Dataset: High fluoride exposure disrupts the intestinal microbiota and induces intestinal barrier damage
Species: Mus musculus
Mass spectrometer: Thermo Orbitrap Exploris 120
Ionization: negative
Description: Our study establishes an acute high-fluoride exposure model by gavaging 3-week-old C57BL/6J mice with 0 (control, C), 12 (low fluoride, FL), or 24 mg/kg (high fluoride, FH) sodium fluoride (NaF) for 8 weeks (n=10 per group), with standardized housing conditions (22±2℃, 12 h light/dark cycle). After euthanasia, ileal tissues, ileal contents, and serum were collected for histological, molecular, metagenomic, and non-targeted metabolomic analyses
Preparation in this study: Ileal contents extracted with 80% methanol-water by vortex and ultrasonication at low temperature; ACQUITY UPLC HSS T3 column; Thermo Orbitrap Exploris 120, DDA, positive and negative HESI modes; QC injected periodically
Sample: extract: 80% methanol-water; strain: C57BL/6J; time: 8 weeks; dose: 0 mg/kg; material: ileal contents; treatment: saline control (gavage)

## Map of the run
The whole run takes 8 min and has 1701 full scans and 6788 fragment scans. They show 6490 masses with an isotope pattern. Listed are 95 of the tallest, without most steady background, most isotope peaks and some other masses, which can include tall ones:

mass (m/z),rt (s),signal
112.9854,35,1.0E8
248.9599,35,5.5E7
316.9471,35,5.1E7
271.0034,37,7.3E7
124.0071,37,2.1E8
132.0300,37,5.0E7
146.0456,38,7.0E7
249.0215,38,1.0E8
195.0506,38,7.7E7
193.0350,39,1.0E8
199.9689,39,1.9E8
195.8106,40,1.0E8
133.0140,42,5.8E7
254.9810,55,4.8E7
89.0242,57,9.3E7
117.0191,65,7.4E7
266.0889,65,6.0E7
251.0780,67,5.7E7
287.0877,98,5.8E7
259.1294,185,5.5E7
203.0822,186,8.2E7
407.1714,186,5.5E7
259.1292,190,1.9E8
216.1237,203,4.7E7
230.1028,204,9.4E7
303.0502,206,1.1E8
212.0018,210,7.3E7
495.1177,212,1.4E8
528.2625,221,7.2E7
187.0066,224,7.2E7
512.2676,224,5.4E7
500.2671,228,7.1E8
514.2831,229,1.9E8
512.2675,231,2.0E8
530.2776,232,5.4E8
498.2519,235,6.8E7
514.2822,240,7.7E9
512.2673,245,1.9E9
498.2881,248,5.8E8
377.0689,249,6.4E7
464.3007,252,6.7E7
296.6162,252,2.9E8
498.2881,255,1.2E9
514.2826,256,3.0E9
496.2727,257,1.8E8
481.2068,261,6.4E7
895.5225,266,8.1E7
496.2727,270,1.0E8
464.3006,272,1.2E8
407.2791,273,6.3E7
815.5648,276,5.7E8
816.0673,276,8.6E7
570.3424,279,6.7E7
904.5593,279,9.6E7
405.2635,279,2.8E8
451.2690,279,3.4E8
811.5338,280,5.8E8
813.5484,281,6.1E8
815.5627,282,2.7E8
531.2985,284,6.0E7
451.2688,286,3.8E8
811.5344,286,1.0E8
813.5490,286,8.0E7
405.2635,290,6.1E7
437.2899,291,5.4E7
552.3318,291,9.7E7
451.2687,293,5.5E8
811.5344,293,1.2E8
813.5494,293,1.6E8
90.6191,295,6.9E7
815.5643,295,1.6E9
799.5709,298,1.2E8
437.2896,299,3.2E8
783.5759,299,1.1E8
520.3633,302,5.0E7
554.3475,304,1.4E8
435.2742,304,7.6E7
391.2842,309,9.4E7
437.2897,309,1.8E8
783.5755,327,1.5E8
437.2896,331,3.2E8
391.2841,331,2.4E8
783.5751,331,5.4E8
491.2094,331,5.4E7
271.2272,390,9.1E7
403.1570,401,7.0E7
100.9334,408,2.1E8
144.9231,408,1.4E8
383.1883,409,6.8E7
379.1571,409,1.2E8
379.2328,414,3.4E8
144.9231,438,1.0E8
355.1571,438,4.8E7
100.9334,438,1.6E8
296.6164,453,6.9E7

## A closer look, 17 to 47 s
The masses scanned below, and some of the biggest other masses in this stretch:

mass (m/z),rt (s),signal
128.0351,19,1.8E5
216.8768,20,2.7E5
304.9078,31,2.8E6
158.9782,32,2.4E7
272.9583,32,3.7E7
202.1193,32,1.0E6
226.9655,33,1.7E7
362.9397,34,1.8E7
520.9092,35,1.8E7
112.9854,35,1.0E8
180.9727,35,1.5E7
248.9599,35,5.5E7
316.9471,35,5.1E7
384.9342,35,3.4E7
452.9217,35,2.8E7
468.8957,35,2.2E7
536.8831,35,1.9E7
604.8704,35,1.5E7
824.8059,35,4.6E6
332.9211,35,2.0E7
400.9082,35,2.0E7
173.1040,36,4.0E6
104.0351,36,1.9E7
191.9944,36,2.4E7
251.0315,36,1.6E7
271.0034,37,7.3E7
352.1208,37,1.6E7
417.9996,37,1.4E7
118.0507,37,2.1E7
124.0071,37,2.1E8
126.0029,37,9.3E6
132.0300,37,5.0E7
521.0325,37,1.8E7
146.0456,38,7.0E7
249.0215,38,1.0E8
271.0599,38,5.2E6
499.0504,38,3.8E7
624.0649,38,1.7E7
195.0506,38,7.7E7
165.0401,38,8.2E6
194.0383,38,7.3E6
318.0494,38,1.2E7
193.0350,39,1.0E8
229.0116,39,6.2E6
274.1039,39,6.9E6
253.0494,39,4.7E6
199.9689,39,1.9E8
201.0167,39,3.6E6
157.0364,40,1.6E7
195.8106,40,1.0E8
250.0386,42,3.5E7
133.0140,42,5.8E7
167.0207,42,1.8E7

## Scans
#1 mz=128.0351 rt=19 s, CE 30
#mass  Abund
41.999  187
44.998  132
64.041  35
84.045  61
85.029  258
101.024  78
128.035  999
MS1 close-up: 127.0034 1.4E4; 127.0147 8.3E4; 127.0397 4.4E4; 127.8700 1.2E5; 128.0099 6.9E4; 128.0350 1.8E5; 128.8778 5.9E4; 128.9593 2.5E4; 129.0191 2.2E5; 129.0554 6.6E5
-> Tentatively dimethadione, CC1(C)OC(=O)N=C1O (C5H7NO3, [M-H]-). Confidence 0.68. The spectrum may be mixed.
Peak assignments:
  m/z 128.035 C5H6NO3- (precursor)
  m/z 101.024 C4H5O3- (HCN lost)
  m/z 85.029 C4H5O2- (HNCO lost)
  m/z 84.045 C4H6NO- (CO2 lost)
  m/z 44.998 CHO2- (C4H5NO lost)
  m/z 41.999 CNO- (C4H6O2 lost)
Candidates for C5H7NO3 [M-H]-, with the chance of each:
  dimethadione, CC1(C)OC(=O)N=C1O: 0.68
  2-methyl-4-oxoazetidine-2-carboxylic acid, CC1(C(=O)O)CC(=O)N1: 0.04
  something else: 0.28

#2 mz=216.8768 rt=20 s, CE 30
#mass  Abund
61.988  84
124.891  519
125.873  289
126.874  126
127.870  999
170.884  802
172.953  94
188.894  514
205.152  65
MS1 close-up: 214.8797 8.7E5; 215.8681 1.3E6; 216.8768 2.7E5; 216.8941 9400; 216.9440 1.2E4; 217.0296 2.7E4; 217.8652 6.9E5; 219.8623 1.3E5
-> Likely inorganic or metal-containing ion. Confidence 0.80.

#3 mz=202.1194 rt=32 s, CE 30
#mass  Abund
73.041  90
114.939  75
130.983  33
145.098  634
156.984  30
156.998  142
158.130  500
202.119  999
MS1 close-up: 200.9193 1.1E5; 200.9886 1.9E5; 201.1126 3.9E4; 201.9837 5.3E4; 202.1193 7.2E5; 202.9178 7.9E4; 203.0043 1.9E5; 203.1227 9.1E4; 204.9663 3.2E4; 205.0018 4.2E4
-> [M-H]- of C8H17N3O3; a weak lead is GK dipeptide, NCCCCC(NC(=O)CN)C(=O)O or something close to it. Confidence 0.70. Likely class: Carboxylic acids and derivatives.
Peak assignments:
  m/z 202.119 C8H16N3O3- (precursor)
  m/z 158.130 C7H16N3O- (CO2 lost)
  m/z 145.098 C6H13N2O2- (C2H3NO lost)
  m/z 73.041 C2H5N2O- (C6H11NO2 lost)

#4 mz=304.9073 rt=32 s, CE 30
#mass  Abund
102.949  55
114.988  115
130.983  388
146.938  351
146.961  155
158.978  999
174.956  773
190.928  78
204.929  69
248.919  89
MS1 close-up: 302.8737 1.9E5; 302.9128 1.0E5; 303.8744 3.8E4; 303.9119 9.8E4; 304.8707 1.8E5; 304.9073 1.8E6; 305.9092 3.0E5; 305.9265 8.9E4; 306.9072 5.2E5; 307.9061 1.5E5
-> Likely inorganic or metal-containing ion. Confidence 0.80.

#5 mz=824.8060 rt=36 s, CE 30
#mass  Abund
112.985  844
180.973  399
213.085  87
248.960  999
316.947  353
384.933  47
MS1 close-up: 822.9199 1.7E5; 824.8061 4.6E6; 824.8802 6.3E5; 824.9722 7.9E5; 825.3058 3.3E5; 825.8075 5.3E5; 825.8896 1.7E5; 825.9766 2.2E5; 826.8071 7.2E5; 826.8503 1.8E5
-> Reads as salt cluster ion (C12H12O24Na9K2-). Confidence 0.88.

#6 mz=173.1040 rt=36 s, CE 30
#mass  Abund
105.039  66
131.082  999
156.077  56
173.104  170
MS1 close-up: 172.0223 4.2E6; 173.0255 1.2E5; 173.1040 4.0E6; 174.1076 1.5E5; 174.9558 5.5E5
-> Composition C6H13N4O2-; not identified further. Confidence 1.00. Likely class: Carboxylic acids and derivatives.
Peak assignments:
  m/z 173.104 C6H13N4O2- (precursor)
  m/z 156.077 C6H10N3O2- (NH3 lost)
  m/z 131.082 C5H11N2O2- (CH2N2 lost)

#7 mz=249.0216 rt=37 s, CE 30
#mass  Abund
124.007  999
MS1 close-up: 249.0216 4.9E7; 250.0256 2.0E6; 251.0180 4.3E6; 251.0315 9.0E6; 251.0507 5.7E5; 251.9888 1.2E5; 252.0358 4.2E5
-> Composition C4H13N2O6S2-; not identified further. Confidence 0.98. Likely class: Organic sulfonic acids and derivatives. Another ion of the same compound would help confirm this.
Peak assignments:
  m/z 124.007 C2H6NO3S- (C2H7NO3S lost)

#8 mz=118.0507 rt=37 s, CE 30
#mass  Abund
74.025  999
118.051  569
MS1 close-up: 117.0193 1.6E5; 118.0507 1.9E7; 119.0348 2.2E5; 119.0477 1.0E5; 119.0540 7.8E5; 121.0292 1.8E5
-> C4H9NO3, seen as [M-H]-; assigned to threonine, CC(O)C(N)C(=O)O. Confidence 0.91. Likely class: Carboxylic acids and derivatives.
Peak assignments:
  m/z 118.051 C4H8NO3- (precursor)
  m/z 74.025 C2H4NO2- glycinate
Candidates for C4H9NO3 [M-H]-, with the chance of each:
  threonine, CC(O)C(N)C(=O)O: 0.91
  something else: 0.09

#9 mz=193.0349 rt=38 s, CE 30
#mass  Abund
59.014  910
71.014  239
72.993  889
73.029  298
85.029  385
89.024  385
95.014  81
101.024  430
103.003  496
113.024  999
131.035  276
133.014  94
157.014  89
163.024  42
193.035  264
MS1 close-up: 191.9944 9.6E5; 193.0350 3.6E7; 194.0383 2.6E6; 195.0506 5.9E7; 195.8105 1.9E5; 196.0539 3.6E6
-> Composition C6H9O7-; not identified further. Confidence 1.00. Likely class: Organooxygen compounds.
Peak assignments:
  m/z 193.035 C6H9O7- (precursor)
  m/z 163.024 C5H7O6- (CH2O lost)
  m/z 157.014 C6H5O5- (2 H2O lost)
  m/z 133.014 C4H5O5- (C2H4O2 lost)
  m/z 131.035 C5H7O4- (CH2O3 lost)
  m/z 113.024 C5H5O3- (CH4O4 lost)
  m/z 103.003 C3H3O4- (C3H6O3 lost)
  m/z 101.024 C4H5O3- (C2H4O4 lost)
  m/z 95.014 C5H3O2-
  m/z 89.024 C3H5O3- (C3H4O4 lost)
  m/z 85.029 C4H5O2- (C2H4O5 lost)
  m/z 73.029 C3H5O2- (C3H4O5 lost)
  m/z 72.993 C2HO3- (C4H8O4 lost)
  m/z 71.014 C3H3O2- (C3H6O5 lost)
  m/z 59.014 C2H3O2- (C4H6O5 lost)

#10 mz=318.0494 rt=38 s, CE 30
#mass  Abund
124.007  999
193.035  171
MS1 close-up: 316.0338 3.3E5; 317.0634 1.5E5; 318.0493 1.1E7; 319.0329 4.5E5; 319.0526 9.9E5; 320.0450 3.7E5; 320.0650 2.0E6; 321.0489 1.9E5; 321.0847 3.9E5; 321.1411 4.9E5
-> Best ion formula, uncertain: C8H16NO10S-. Confidence 0.58.
Peak assignments:
  m/z 193.035 C6H9O7- (C2H7NO3S lost)
  m/z 124.007 C2H6NO3S- (C6H10O7 lost)

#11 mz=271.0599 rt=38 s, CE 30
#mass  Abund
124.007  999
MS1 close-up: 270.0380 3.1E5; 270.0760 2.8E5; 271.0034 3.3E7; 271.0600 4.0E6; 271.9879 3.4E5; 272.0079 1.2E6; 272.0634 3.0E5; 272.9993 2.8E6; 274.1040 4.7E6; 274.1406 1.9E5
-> Composition C7H15N2O7S-; not identified further. Another ion of the same compound would help confirm this. Confidence 0.97.
Peak assignments:
  m/z 124.007 C2H6NO3S- (C5H9NO4 lost)

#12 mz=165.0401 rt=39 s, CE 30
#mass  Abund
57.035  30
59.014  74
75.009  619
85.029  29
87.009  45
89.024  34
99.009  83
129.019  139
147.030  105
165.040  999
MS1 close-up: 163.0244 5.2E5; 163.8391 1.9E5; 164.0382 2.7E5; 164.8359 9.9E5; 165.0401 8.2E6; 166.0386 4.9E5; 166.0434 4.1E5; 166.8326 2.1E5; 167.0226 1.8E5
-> Likely Xylonic acid, O=C(O)C(O)C(O)C(O)CO (C5H10O6, [M-H]-). Confidence 0.78. Likely class: Organooxygen compounds.
Peak assignments:
  m/z 165.040 C5H9O6- (precursor)
  m/z 147.030 C5H7O5- (H2O lost)
  m/z 129.019 C5H5O4- (2 H2O lost)
  m/z 99.009 C4H3O3-
  m/z 89.024 C3H5O3- (C2H4O3 lost)
  m/z 87.009 C3H3O3- (C2H6O3 lost)
  m/z 85.029 C4H5O2- (CH4O4 lost)
  m/z 75.009 C2H3O3- (C3H6O3 lost)
  m/z 59.014 C2H3O2- acetate or sugar cross-ring ion
  m/z 57.035 C3H5O- (C2H4O5 lost)
Candidates for C5H10O6 [M-H]-, with the chance of each:
  Xylonic acid, O=C(O)C(O)C(O)C(O)CO: 0.78
  something else: 0.22

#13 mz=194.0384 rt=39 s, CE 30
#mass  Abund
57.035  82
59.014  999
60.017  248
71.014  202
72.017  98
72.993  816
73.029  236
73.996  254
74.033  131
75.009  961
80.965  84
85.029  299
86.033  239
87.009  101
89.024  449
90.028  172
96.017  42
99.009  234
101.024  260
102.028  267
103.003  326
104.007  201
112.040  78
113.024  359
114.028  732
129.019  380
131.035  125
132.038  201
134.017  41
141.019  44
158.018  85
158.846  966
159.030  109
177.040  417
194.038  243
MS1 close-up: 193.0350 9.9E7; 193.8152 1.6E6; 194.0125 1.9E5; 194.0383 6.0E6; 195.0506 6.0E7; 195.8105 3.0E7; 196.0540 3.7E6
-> [M-H]- of C6H10O7; a weak lead is 2,3,4,5-tetrahydroxy-6-oxohexanoic acid, O=CC(O)C(O)C(O)C(O)C(=O)O or something close to it. Confidence 0.59. Likely class: Organooxygen compounds. What was isolated is the M+1 isotope of that ion.

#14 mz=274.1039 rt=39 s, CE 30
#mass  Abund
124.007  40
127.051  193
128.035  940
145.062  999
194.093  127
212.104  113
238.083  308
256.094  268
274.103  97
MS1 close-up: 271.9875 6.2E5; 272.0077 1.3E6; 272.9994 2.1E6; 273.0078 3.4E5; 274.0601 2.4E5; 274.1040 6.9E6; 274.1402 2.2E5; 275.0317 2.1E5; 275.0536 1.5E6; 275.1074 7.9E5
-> Composition C10H16N3O6-; not identified further. Confidence 1.00. Likely class: Carboxylic acids and derivatives.
Peak assignments:
  m/z 274.103 C10H16N3O6- (precursor)
  m/z 256.094 C10H14N3O5- (H2O lost)
  m/z 238.083 C10H12N3O4- (2 H2O lost)
  m/z 212.104 C9H14N3O3- (CH2O3 lost)
  m/z 194.093 C9H12N3O2- (CH4O4 lost)
  m/z 145.062 C5H9N2O3- (C5H7NO3 lost)
  m/z 128.035 C5H6NO3- (C5H10N2O3 lost)
  m/z 127.051 C5H7N2O2- (C5H9NO4 lost)

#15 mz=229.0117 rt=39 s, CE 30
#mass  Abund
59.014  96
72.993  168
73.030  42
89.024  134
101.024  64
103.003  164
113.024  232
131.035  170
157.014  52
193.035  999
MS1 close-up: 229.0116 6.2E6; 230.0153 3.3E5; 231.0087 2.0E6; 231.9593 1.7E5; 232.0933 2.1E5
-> [M+Cl]- of C6H10O7; probably sorbosonic acid, O=C(O)C(=O)C(O)C(O)C(O)CO or a near isomer. Confidence 0.73. Likely class: Organooxygen compounds.
Peak assignments:
  m/z 193.035 C6H9O7- (HCl lost)
  m/z 157.014 C6H5O5-
  m/z 131.035 C5H7O4- (CH3ClO3 lost)
  m/z 113.024 C5H5O3-
  m/z 103.003 C3H3O4- (C3H7ClO3 lost)
  m/z 101.024 C4H5O3- (C2H5ClO4 lost)
  m/z 89.024 C3H5O3- (C3H5ClO4 lost)
  m/z 73.030 C3H5O2- (C3H5ClO5 lost)
  m/z 72.993 C2HO3- (C4H9ClO4 lost)
  m/z 59.014 C2H3O2- (C4H7ClO5 lost)

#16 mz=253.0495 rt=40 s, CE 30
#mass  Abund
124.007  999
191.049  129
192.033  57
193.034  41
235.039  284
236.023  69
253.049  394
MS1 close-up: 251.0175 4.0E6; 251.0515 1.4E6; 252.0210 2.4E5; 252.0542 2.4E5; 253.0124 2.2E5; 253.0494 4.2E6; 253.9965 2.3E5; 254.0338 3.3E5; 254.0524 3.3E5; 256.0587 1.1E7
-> Likely formula C7H14N2O6S ([M-H]-, ion C7H13N2O6S-). Confidence 1.00. Likely class: Carboxylic acids and derivatives.
Peak assignments:
  m/z 253.049 C7H13N2O6S- (precursor)
  m/z 236.023 C7H10NO6S- (NH3 lost)
  m/z 235.039 C7H11N2O5S- (H2O lost)
  m/z 192.033 C6H10NO4S- (CH3NO2 lost)
  m/z 191.049 C6H11N2O3S- (CH2O3 lost)
  m/z 124.007 C2H6NO3S- (C5H7NO3 lost)
Candidates for C7H14N2O6S [M-H]-, with the chance of each:
  Glutaurine, NC(CCC(=O)NCCS(=O)(=O)O)C(=O)O: 0.47
  something else: 0.53

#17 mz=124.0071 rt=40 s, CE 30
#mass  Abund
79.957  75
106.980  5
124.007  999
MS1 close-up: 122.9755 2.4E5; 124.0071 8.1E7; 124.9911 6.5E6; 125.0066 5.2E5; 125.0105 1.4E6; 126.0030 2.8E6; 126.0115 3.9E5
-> C2H7NO3S, seen as [M-H]-; assigned to Taurine, NCCS(=O)(=O)O. Confidence 0.97. Likely class: Organic sulfonic acids and derivatives.
Peak assignments:
  m/z 124.007 C2H6NO3S- (precursor)
  m/z 106.980 C2H3O3S- (NH3 lost)
Candidates for C2H7NO3S [M-H]-, with the chance of each:
  Taurine, NCCS(=O)(=O)O: 0.97
  something else: 0.03

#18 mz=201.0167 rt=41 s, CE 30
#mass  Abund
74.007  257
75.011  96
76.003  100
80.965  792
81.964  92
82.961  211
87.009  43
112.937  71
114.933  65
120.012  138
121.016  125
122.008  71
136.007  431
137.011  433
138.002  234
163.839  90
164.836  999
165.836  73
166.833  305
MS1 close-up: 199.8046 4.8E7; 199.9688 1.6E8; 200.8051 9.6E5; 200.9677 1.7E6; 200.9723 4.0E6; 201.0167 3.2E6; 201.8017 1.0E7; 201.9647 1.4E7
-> Elutes with scan 12, and together they fit one molecule, C5H10O6, as [M-H]- there and [M+Cl]- here. That would make the ion C5H10ClO6-.

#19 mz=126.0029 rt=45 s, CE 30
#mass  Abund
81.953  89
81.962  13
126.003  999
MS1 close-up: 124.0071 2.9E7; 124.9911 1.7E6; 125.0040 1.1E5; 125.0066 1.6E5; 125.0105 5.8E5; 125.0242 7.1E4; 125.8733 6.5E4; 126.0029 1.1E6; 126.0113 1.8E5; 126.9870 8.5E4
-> Likely inorganic or metal-containing ion. Confidence 0.80.

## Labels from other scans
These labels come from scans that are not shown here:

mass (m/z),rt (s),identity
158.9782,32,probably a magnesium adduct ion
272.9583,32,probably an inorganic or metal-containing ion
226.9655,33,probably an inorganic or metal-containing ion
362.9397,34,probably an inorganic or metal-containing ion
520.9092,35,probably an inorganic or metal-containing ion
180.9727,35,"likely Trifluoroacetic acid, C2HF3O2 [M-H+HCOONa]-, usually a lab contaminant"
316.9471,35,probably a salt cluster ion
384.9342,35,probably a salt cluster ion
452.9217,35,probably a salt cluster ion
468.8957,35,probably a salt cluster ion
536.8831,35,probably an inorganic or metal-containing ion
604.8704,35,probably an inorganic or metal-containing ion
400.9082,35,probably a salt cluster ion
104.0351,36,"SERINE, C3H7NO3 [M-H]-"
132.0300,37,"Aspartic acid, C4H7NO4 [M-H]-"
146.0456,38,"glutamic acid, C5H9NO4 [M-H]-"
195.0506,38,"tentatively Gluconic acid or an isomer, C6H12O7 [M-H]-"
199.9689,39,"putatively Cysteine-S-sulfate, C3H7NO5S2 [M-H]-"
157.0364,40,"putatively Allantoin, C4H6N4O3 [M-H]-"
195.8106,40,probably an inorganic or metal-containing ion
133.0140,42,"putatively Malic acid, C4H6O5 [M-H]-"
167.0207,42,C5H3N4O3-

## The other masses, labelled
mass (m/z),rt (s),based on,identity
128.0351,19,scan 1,"tentatively dimethadione, C5H7NO3 [M-H]- (the spectrum may be mixed)"
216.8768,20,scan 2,probably an inorganic or metal-containing ion
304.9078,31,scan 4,probably an inorganic or metal-containing ion
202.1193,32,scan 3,"tentatively GK dipeptide or an isomer, C8H17N3O3 [M-H]-"
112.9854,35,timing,"probably [M-H]- of the molecule that gives 180.9727 (likely Trifluoroacetic acid), usually a lab contaminant"
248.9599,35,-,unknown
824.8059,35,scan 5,probably a salt cluster ion
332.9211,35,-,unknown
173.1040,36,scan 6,C6H13N4O2-
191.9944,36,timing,probably [M-H+HCOONa]- of the molecule that gives 124.0071 (Taurine)
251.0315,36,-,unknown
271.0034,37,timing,probably [2M+Na-2H]- of the molecule that gives 124.0071 (Taurine)
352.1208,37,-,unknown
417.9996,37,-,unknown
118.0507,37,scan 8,"threonine, C4H9NO3 [M-H]-"
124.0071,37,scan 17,"Taurine, C2H7NO3S [M-H]-"
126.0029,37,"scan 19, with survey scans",probably an isotope peak of 124.0071
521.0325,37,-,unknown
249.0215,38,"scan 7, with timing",probably [2M-H]- of the molecule that gives 124.0071 (Taurine)
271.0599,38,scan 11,probably C7H15N2O7S-
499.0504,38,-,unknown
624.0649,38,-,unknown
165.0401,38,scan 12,"likely Xylonic acid, C5H10O6 [M-H]-"
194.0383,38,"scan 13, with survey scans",probably an isotope peak of 193.0350
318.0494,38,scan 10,tentatively C8H16NO10S-
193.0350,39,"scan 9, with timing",probably [M-H]- of the molecule that gives 229.0116 (likely sorbosonic acid or an isomer)
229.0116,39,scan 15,"likely sorbosonic acid or an isomer, C6H10O7 [M+Cl]-"
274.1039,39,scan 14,C10H16N3O6-
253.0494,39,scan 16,probably C7H14N2O6S [M-H]-
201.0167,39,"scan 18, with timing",probably [M+Cl]- of the molecule that gives 165.0401 (likely Xylonic acid)
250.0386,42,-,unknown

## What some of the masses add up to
- At 35 s, 2 masses probably come from one molecule, likely Trifluoroacetic acid (C2HF3O2), usually a lab contaminant: 180.9727 [M-H+HCOONa]- and 112.9854 [M-H]-.
- At 37 s, 4 masses probably come from one molecule, Taurine (C2H7NO3S): 124.0071 [M-H]-, 191.9944 [M-H+HCOONa]-, 249.0215 [2M-H]- and 271.0034 [2M+Na-2H]-.
- At 38 s, 2 masses probably come from one molecule, likely Xylonic acid (C5H10O6): 165.0401 [M-H]- and 201.0167 [M+Cl]-.
- At 39 s, 2 masses probably come from one molecule, likely sorbosonic acid or an isomer (C6H10O7): 229.0116 [M+Cl]- and 193.0350 [M-H]-.